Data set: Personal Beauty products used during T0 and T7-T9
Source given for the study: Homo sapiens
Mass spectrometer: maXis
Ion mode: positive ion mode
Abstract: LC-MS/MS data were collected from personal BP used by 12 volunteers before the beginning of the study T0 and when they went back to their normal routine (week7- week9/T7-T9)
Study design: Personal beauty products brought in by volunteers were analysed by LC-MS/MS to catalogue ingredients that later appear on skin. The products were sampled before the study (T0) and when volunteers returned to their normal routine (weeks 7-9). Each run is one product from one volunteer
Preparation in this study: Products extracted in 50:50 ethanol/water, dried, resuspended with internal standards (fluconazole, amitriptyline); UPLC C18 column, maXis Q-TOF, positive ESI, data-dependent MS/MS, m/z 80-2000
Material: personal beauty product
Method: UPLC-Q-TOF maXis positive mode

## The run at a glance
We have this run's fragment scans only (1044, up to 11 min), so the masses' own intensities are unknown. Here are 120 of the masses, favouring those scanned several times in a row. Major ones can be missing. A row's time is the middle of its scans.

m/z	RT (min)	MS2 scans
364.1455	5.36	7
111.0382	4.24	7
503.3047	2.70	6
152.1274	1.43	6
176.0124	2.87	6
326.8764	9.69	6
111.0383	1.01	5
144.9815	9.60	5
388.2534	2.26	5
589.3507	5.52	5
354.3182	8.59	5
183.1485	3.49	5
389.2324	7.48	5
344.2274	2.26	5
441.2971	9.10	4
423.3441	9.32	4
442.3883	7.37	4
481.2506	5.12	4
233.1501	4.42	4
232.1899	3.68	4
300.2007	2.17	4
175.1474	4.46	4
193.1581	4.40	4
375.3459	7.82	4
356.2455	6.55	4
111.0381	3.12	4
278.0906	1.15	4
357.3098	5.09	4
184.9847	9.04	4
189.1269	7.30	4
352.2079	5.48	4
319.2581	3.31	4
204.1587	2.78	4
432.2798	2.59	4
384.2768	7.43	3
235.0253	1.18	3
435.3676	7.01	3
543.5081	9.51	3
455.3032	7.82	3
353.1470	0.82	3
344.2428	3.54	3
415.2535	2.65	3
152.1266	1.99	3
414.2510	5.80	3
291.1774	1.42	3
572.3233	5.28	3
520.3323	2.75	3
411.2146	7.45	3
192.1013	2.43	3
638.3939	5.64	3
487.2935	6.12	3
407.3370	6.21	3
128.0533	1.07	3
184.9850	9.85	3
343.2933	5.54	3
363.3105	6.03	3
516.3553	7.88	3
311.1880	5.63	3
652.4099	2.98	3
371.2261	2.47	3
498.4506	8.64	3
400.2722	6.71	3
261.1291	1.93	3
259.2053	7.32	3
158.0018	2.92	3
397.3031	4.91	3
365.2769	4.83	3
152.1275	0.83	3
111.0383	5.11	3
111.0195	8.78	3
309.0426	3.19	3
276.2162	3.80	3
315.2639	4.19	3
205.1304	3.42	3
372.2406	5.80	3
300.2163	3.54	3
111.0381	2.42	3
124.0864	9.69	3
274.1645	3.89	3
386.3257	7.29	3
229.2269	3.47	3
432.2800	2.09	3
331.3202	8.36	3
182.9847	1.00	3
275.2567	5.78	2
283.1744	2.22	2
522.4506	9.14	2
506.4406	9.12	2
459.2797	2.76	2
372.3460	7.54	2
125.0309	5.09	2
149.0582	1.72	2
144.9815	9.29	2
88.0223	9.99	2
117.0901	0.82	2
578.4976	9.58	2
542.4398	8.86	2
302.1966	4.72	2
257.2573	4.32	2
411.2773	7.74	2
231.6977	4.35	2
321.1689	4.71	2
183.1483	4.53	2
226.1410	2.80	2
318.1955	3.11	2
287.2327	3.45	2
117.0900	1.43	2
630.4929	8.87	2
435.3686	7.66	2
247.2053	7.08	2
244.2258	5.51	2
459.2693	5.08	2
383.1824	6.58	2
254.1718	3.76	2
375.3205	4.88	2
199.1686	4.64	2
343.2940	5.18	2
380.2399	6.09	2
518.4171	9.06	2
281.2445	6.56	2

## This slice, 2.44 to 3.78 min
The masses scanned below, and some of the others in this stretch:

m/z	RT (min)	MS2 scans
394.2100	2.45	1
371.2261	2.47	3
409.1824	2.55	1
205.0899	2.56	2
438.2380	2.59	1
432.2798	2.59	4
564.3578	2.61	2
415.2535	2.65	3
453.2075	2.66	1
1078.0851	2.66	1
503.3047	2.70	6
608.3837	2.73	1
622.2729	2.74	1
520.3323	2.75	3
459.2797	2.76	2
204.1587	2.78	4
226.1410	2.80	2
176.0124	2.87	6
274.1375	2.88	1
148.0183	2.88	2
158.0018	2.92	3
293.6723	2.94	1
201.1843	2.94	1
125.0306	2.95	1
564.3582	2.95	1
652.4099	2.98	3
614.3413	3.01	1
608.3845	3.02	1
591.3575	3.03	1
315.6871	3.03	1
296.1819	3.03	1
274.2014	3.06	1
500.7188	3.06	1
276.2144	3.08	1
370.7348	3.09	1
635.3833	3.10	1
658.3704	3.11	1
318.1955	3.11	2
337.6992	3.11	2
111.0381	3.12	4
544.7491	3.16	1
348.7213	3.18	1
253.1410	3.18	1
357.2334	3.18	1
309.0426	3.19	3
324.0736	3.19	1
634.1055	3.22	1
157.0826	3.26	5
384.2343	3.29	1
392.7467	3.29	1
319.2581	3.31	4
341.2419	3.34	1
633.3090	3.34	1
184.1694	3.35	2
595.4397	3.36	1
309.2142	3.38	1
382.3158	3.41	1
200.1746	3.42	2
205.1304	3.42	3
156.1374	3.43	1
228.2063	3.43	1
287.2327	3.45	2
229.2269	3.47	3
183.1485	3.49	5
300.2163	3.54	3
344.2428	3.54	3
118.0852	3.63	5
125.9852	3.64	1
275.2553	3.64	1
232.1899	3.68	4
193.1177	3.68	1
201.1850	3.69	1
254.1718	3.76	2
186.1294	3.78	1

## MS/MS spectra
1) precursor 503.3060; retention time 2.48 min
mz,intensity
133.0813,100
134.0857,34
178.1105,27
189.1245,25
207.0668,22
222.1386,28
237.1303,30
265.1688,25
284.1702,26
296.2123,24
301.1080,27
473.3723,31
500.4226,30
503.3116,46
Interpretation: Ion formula C22H47O12+; adduct and structure open. A better scan would help confirm this. Some main peaks are unassigned, so the spectrum may be mixed.

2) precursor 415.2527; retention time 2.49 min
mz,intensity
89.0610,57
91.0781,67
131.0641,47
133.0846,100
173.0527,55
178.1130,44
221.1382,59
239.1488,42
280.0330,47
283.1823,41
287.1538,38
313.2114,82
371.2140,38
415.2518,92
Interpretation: Best ion formula, uncertain: C18H39O10+. A better scan would help confirm this. Some main peaks are unassigned, so the spectrum may be mixed.

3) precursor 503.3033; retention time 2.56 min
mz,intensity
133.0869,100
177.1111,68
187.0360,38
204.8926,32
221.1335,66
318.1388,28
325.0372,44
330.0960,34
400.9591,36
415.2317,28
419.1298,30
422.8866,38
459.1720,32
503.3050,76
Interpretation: Likely undecaethylene glycol, OCCOCCOCCOCCOCCOCCOCCOCCOCCOCCOCCO (C22H46O12, [M+H]+). Some main peaks are unassigned, so the spectrum may be mixed.

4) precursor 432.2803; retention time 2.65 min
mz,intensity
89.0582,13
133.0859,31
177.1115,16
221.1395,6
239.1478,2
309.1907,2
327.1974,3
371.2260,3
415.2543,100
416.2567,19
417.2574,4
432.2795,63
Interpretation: Likely Nonaethylene glycol, OCCOCCOCCOCCOCCOCCOCCOCCOCCO (C18H38O10, [M+NH4]+).
Peaks:
- 89.0582: C4H9O2+
- 133.0859: C6H13O3+
- 177.1115: C8H17O4+
- 221.1395: C10H21O5+
- 415.2543: C18H39O10+
- 432.2795: C18H42NO10+ precursor
Candidates for C18H38O10 [M+NH4]+, with the chance of each:
- Nonaethylene glycol, OCCOCCOCCOCCOCCOCCOCCOCCOCCO (0.87)
- not listed (0.13)

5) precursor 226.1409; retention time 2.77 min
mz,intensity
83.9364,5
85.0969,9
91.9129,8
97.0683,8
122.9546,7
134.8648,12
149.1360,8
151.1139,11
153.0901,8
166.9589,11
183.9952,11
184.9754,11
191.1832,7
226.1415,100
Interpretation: Best ion formula, uncertain: C10H21NNaO3+. Another ion of the same compound would help confirm this.

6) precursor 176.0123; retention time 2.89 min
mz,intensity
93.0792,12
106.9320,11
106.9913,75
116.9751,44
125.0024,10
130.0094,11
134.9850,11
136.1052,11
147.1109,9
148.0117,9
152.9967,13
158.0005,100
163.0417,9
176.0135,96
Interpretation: Precursor loses H2O to 158.0005. Formula candidates: C4H6N3O3S+, score 0.72. Top candidate: [M+H]+ of C4H5N3O3S. If C4H6N3O3S+: fragments: 158.0005 C4H4N3O2S+, 134.9850 C2H3N2O3S+, 116.9751 C2HN2O2S+.

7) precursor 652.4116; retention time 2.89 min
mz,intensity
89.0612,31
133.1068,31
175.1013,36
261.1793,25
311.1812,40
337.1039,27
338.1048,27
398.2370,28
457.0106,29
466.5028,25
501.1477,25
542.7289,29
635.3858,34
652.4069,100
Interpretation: Best ion formula, uncertain: C28H62NO15+. A better scan would help confirm this.

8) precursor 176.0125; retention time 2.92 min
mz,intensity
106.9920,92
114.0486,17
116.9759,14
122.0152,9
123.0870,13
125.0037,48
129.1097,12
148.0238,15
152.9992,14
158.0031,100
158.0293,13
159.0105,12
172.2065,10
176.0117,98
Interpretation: Formula candidates: C4H6N3O3S+, score 0.63. Top candidate: [M+H]+ of C4H5N3O3S. If C4H6N3O3S+: fragment formulas: 158.0031 C4H4N3O2S+, 116.9759 C2HN2O2S+.

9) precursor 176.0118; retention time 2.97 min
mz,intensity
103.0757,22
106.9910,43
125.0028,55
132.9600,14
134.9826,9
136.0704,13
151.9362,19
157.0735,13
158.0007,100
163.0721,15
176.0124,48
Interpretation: Precursor loses H2O to 158.0007. Formula candidates: C4H6N3O3S+, score 0.18.

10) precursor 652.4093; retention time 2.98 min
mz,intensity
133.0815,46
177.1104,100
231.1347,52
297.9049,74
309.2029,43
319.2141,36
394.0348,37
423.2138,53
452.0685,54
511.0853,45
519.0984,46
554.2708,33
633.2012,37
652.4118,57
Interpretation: Best ion formula, uncertain: C28H62NO15+. A better scan would help confirm this. Some main peaks are unassigned, so the spectrum may be mixed.

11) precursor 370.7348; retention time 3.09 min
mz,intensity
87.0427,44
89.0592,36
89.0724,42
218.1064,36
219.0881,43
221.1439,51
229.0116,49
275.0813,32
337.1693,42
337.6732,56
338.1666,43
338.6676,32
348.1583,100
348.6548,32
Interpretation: Small ions: 89.0592 C4H9O2+, 87.0427 C4H7O2+. Possible markers: 89.0592 (polyethylene glycol unit).

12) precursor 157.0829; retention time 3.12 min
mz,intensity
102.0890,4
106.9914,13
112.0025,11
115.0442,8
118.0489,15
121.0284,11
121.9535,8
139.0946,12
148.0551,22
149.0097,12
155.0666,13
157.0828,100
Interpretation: Best ion formula, uncertain: C6H14NaO3+. Another ion of the same compound would help confirm this.

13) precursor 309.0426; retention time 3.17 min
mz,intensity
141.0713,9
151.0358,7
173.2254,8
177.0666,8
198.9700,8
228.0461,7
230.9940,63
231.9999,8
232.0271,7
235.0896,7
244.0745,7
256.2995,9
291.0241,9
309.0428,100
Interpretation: [M+H]+ of C14H12O6S; best candidate, uncertain: Sulisobenzone, COc1cc(O)c(C(=O)c2ccccc2)cc1S(=O)(=O)O.

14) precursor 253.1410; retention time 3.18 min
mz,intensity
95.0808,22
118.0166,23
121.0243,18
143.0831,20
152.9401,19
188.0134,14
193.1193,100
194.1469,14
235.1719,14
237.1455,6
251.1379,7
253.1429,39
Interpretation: Best ion formula, uncertain: C12H22NaO4+.

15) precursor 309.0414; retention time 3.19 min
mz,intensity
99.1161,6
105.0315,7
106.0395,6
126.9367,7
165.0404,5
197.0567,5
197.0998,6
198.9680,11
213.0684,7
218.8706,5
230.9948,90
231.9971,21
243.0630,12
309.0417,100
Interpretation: [M+H]+ of C14H12O6S; best candidate, uncertain: Sulisobenzone, COc1cc(O)c(C(=O)c2ccccc2)cc1S(=O)(=O)O. Likely class: Benzene and substituted derivatives.
Peaks:
- 230.9948: C8H7O6S+
- 243.0630: C14H11O4+
- 309.0417: C14H13O6S+ precursor
Candidates for C14H12O6S [M+H]+, with the chance of each:
- Sulisobenzone, COc1cc(O)c(C(=O)c2ccccc2)cc1S(=O)(=O)O (0.61)
- 3-benzoyl-6-hydroxy-2-methoxybenzenesulfonic acid, COc1c(C(=O)c2ccccc2)ccc(O)c1S(=O)(=O)O (0.04)
- 3-benzoyl-2-hydroxy-6-methoxybenzenesulfonic acid, COc1ccc(C(=O)c2ccccc2)c(O)c1S(=O)(=O)O (0.03)
- not listed (0.32)

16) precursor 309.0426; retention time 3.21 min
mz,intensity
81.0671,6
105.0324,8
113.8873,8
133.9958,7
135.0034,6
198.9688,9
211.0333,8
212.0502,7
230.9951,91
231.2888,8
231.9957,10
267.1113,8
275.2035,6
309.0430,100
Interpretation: [M+H]+ of C14H12O6S; best candidate, uncertain: Sulisobenzone, COc1cc(O)c(C(=O)c2ccccc2)cc1S(=O)(=O)O.
Peaks:
- 105.0324: C7H5O+
- 230.9951: C8H7O6S+
- 309.0430: C14H13O6S+ precursor
Candidates for C14H12O6S [M+H]+, with the chance of each:
- Sulisobenzone, COc1cc(O)c(C(=O)c2ccccc2)cc1S(=O)(=O)O (0.57)
- 4-benzoyl-2-hydroxy-3-methoxybenzenesulfonic acid, COc1c(C(=O)c2ccccc2)ccc(S(=O)(=O)O)c1O (0.06)
- 3-benzoyl-6-hydroxy-2-methoxybenzenesulfonic acid, COc1c(C(=O)c2ccccc2)ccc(O)c1S(=O)(=O)O (0.05)
- 2-benzoyl-3-hydroxy-5-methoxybenzenesulfonic acid, COc1cc(O)c(C(=O)c2ccccc2)c(S(=O)(=O)O)c1 (0.04)
- 3-benzoyl-5-hydroxy-4-methoxybenzenesulfonic acid, COc1c(O)cc(S(=O)(=O)O)cc1C(=O)c1ccccc1 (0.04)
- not listed (0.24)

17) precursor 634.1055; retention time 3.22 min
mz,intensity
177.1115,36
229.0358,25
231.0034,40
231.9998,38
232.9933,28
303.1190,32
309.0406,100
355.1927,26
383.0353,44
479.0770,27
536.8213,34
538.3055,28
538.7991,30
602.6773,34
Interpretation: Comes out with scan 13, and the two masses fit one molecule, C14H12O6S, as [M+H]+ there and [2M+NH4]+ here. [2M+NH4]+ of C14H12O6S; best candidate, uncertain: Sulisobenzone, COc1cc(O)c(C(=O)c2ccccc2)cc1S(=O)(=O)O. Likely class: Benzene and substituted derivatives. Another ion of the same compound would help confirm this.
Peaks:
- 177.1115: C8H17O4+
- 479.0770: C25H19O8S+

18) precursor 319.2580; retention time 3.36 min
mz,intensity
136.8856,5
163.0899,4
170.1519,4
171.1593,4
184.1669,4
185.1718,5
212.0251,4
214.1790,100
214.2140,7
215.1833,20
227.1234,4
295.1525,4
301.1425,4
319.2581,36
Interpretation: Formula candidates: C16H35N2O4+, score 0.10.

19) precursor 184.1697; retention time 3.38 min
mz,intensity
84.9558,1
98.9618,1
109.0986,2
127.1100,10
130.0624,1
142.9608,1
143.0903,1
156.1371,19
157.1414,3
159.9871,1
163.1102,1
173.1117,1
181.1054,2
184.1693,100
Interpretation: C11H22NO+; most likely C11H21NO as [M+H]+. No structure assigned. A better scan would help confirm this.
Peaks:
- 156.1371: C9H18NO+
- 184.1693: C11H22NO+ precursor

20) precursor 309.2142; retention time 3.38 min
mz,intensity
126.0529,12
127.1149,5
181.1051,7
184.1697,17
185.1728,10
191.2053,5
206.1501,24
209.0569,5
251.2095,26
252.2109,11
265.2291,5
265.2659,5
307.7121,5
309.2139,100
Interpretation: Likely carboxymethyl-dimethyl-[3-(octanoylamino)propyl]azanium, CCCCCCCC(=O)NCCC[N+](C)(C)CC(=O)[O-] (C15H30N2O3, [M+Na]+).

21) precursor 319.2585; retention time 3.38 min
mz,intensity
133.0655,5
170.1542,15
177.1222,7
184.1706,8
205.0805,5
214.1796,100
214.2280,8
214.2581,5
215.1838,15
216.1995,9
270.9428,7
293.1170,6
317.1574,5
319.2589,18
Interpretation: Formula candidates: C16H35N2O4+, score 0.15.

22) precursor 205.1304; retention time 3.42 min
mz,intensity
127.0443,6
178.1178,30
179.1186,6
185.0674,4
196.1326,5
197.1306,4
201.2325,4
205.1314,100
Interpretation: Best ion formula, uncertain: C10H18N2NaO+. Another ion of the same compound would help confirm this.

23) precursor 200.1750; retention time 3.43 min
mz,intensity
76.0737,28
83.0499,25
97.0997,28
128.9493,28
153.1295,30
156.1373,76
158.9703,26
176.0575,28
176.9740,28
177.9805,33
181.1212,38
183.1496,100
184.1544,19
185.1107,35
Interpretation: Ion formula C10H22N3O+; adduct and structure open. A better scan would help confirm this.

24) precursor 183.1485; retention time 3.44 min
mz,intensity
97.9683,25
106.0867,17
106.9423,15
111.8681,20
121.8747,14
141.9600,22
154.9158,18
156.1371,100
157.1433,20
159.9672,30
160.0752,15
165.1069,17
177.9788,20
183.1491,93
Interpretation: Ion formula C10H19N2O+; adduct and structure open. A better scan would help confirm this. Some main peaks are unassigned, so the spectrum may be mixed.

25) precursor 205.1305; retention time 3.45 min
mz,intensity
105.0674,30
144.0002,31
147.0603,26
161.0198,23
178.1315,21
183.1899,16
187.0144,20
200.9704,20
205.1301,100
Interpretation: Best ion formula, uncertain: C10H18N2NaO+. Another ion of the same compound would help confirm this. Some main peaks are unassigned, so the spectrum may be mixed.

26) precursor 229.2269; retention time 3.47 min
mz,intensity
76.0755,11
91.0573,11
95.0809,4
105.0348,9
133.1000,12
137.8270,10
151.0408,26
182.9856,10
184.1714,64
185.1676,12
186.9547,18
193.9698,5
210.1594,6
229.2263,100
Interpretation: Ion formula C13H29N2O+; adduct and structure open. A better scan would help confirm this.

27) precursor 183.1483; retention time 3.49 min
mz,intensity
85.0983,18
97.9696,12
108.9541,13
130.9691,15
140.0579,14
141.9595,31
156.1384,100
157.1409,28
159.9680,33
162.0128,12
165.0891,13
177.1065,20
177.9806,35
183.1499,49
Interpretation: Ion formula C10H19N2O+; adduct and structure open. A better scan would help confirm this. Some main peaks are unassigned, so the spectrum may be mixed.

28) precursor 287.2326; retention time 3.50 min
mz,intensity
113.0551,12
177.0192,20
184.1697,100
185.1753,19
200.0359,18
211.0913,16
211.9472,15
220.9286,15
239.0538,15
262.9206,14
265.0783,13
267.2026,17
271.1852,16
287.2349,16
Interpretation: Appears at about the same time as scan 20, and together they fit one molecule, C15H30N2O3, as [M+Na]+ there and [M+H]+ here. The ion is then C15H31N2O3+.

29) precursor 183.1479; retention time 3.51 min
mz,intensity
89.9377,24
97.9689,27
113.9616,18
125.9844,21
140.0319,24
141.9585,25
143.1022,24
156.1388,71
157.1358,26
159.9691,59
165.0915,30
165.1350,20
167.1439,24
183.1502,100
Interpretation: Best ion formula, uncertain: C10H19N2O+. A better scan would help confirm this. Some main peaks are unassigned, so the spectrum may be mixed.

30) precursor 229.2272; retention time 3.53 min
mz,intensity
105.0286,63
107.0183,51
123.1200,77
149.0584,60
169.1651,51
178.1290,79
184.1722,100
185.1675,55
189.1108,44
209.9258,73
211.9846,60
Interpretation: Ion formula C13H29N2O+; adduct and structure open. A better scan would help confirm this. Some main peaks are unassigned, so the spectrum may be mixed.

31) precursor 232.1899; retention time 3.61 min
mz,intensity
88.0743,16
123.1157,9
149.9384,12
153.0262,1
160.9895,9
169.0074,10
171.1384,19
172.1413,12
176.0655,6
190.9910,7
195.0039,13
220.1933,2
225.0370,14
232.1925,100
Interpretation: Best ion formula, uncertain: C12H26NO3+. A better scan would help confirm this.

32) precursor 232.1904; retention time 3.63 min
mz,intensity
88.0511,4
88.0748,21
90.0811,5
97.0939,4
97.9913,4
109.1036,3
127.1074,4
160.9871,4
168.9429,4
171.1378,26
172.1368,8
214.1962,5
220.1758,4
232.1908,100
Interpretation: Likely N,N-bis(2-hydroxyethyl)octanamide, CCCCCCCC(=O)N(CCO)CCO (C12H25NO3, [M+H]+).

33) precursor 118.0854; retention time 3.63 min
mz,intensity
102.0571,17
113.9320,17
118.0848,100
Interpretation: Best ion formula, uncertain: C5H12NO2+. A better scan would help confirm this.

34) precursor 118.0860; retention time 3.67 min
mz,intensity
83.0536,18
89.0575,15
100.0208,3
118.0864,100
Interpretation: Ion formula C5H12NO2+; adduct and structure open.

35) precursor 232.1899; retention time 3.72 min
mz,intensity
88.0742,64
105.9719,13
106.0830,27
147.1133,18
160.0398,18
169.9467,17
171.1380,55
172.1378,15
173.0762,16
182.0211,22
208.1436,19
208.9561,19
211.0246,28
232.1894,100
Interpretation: Best ion formula, uncertain: C12H26NO3+. Some main peaks are unassigned, so the spectrum may be mixed.

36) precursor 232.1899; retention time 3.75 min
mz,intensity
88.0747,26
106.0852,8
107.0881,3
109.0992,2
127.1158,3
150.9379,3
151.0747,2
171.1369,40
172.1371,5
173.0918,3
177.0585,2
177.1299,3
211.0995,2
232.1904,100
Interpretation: [M+H]+ of C12H25NO3; best candidate, uncertain: N,N-bis(2-hydroxyethyl)octanamide, CCCCCCCC(=O)N(CCO)CCO. A better scan would help confirm this.
Peaks:
- 88.0747: C4H10NO+
- 106.0852: C4H12NO2+
- 171.1369: C10H19O2+
- 232.1904: C12H26NO3+ precursor
Candidates for C12H25NO3 [M+H]+, with the chance of each:
- N,N-bis(2-hydroxyethyl)octanamide, CCCCCCCC(=O)N(CCO)CCO (0.61)
- not listed (0.39)

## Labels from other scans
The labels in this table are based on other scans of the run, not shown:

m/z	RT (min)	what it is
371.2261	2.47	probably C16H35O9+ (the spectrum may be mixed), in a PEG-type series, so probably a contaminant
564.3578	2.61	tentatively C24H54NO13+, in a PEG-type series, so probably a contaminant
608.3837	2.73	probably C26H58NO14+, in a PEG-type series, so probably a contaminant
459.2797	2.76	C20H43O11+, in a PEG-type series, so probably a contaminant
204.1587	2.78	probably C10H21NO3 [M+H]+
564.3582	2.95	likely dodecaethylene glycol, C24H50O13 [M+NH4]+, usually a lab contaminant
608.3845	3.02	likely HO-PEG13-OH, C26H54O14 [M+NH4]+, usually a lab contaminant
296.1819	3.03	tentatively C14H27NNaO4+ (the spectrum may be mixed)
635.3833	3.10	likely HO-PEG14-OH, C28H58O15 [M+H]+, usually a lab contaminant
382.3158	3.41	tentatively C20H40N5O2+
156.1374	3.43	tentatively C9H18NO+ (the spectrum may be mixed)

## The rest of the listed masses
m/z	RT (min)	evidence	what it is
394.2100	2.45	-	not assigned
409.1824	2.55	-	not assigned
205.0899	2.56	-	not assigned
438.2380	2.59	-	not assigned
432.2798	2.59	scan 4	likely Nonaethylene glycol, C18H38O10 [M+NH4]+, usually a lab contaminant
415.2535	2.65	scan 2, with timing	probably [M+H]+ of the molecule that gives 432.2798 (likely Nonaethylene glycol), usually a lab contaminant
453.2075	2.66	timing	probably [M+K]+ of the molecule that gives 432.2798 (likely Nonaethylene glycol), usually a lab contaminant
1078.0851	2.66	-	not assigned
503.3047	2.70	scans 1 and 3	likely undecaethylene glycol, C22H46O12 [M+H]+ (the spectrum may be mixed), usually a lab contaminant
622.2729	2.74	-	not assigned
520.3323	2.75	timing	probably [M+NH4]+ of the molecule that gives 503.3047 (likely undecaethylene glycol), usually a lab contaminant
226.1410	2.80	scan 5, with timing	probably [M+Na]+ of the molecule that gives 204.1587 (C10H21NO3)
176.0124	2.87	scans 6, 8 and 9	not assigned
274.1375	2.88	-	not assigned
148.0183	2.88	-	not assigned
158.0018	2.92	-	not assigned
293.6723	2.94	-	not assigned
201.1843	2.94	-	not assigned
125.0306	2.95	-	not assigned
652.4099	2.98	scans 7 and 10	tentatively C28H62NO15+, in a PEG-type series, so probably a contaminant
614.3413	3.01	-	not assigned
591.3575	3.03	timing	probably [M+H]+ of the molecule that gives 608.3845 (likely HO-PEG13-OH), usually a lab contaminant
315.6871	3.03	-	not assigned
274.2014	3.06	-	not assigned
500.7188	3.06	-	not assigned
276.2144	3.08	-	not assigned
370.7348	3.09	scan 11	not assigned
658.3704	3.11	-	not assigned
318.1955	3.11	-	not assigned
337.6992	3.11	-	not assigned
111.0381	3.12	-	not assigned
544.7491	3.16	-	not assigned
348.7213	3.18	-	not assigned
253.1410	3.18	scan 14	tentatively C12H22NaO4+
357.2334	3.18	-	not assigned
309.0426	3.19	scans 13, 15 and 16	tentatively Sulisobenzone, C14H12O6S [M+H]+
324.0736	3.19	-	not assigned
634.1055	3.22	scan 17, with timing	probably [2M+NH4]+ of the molecule that gives 309.0426 (tentatively Sulisobenzone)
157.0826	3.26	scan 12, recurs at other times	tentatively C6H14NaO3+ (perhaps background, or a peak's tail)
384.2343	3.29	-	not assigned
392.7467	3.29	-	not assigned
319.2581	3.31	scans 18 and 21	not assigned
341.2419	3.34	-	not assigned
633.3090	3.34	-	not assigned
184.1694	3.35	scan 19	probably C11H21NO [M+H]+
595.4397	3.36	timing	probably [2M+Na]+ of the molecule that gives 309.2142 (C15H30N2O3), usually a lab contaminant
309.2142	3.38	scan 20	likely carboxymethyl-dimethyl-[3-(octanoylamino)propyl]azanium, C15H30N2O3 [M+Na]+, usually a lab contaminant
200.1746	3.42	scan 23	probably C10H22N3O+
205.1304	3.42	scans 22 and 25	tentatively C10H18N2NaO+
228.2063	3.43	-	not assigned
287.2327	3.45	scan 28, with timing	probably [M+H]+ of the molecule that gives 309.2142 (C15H30N2O3), usually a lab contaminant
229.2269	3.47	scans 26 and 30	probably C13H29N2O+
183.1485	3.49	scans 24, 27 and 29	probably C10H19N2O+ (the spectrum may be mixed)
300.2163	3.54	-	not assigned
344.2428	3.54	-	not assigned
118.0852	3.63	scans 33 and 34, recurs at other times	tentatively C5H12NO2+ (perhaps background, or a peak's tail)
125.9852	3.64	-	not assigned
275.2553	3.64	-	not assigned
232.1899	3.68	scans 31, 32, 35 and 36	likely N,N-bis(2-hydroxyethyl)octanamide, C12H25NO3 [M+H]+, usually a lab contaminant
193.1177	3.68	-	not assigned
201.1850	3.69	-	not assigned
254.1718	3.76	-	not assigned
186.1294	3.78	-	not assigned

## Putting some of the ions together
- At 2.59 min, 3 masses probably come from one molecule, likely Nonaethylene glycol (C18H38O10), usually a lab contaminant: 432.2798 [M+NH4]+, 415.2535 [M+H]+ and 453.2075 [M+K]+.
- At 2.70 min, 2 masses probably come from one molecule, likely undecaethylene glycol (C22H46O12), usually a lab contaminant: 503.3047 [M+H]+ and 520.3323 [M+NH4]+.
- At 2.78 min, 2 masses probably come from one molecule, C10H21NO3: 204.1587 [M+H]+ and 226.1410 [M+Na]+.
- At 3.02 min, 2 masses probably come from one molecule, likely HO-PEG13-OH (C26H54O14), usually a lab contaminant: 608.3845 [M+NH4]+ and 591.3575 [M+H]+.
- At 3.19 min, 2 masses probably come from one molecule, tentatively Sulisobenzone (C14H12O6S): 309.0426 [M+H]+ and 634.1055 [2M+NH4]+.
- At 3.38 min, 3 masses probably come from one molecule, likely carboxymethyl-dimethyl-[3-(octanoylamino)propyl]azanium (C15H30N2O3), usually a lab contaminant: 309.2142 [M+Na]+, 287.2327 [M+H]+ and 595.4397 [2M+Na]+.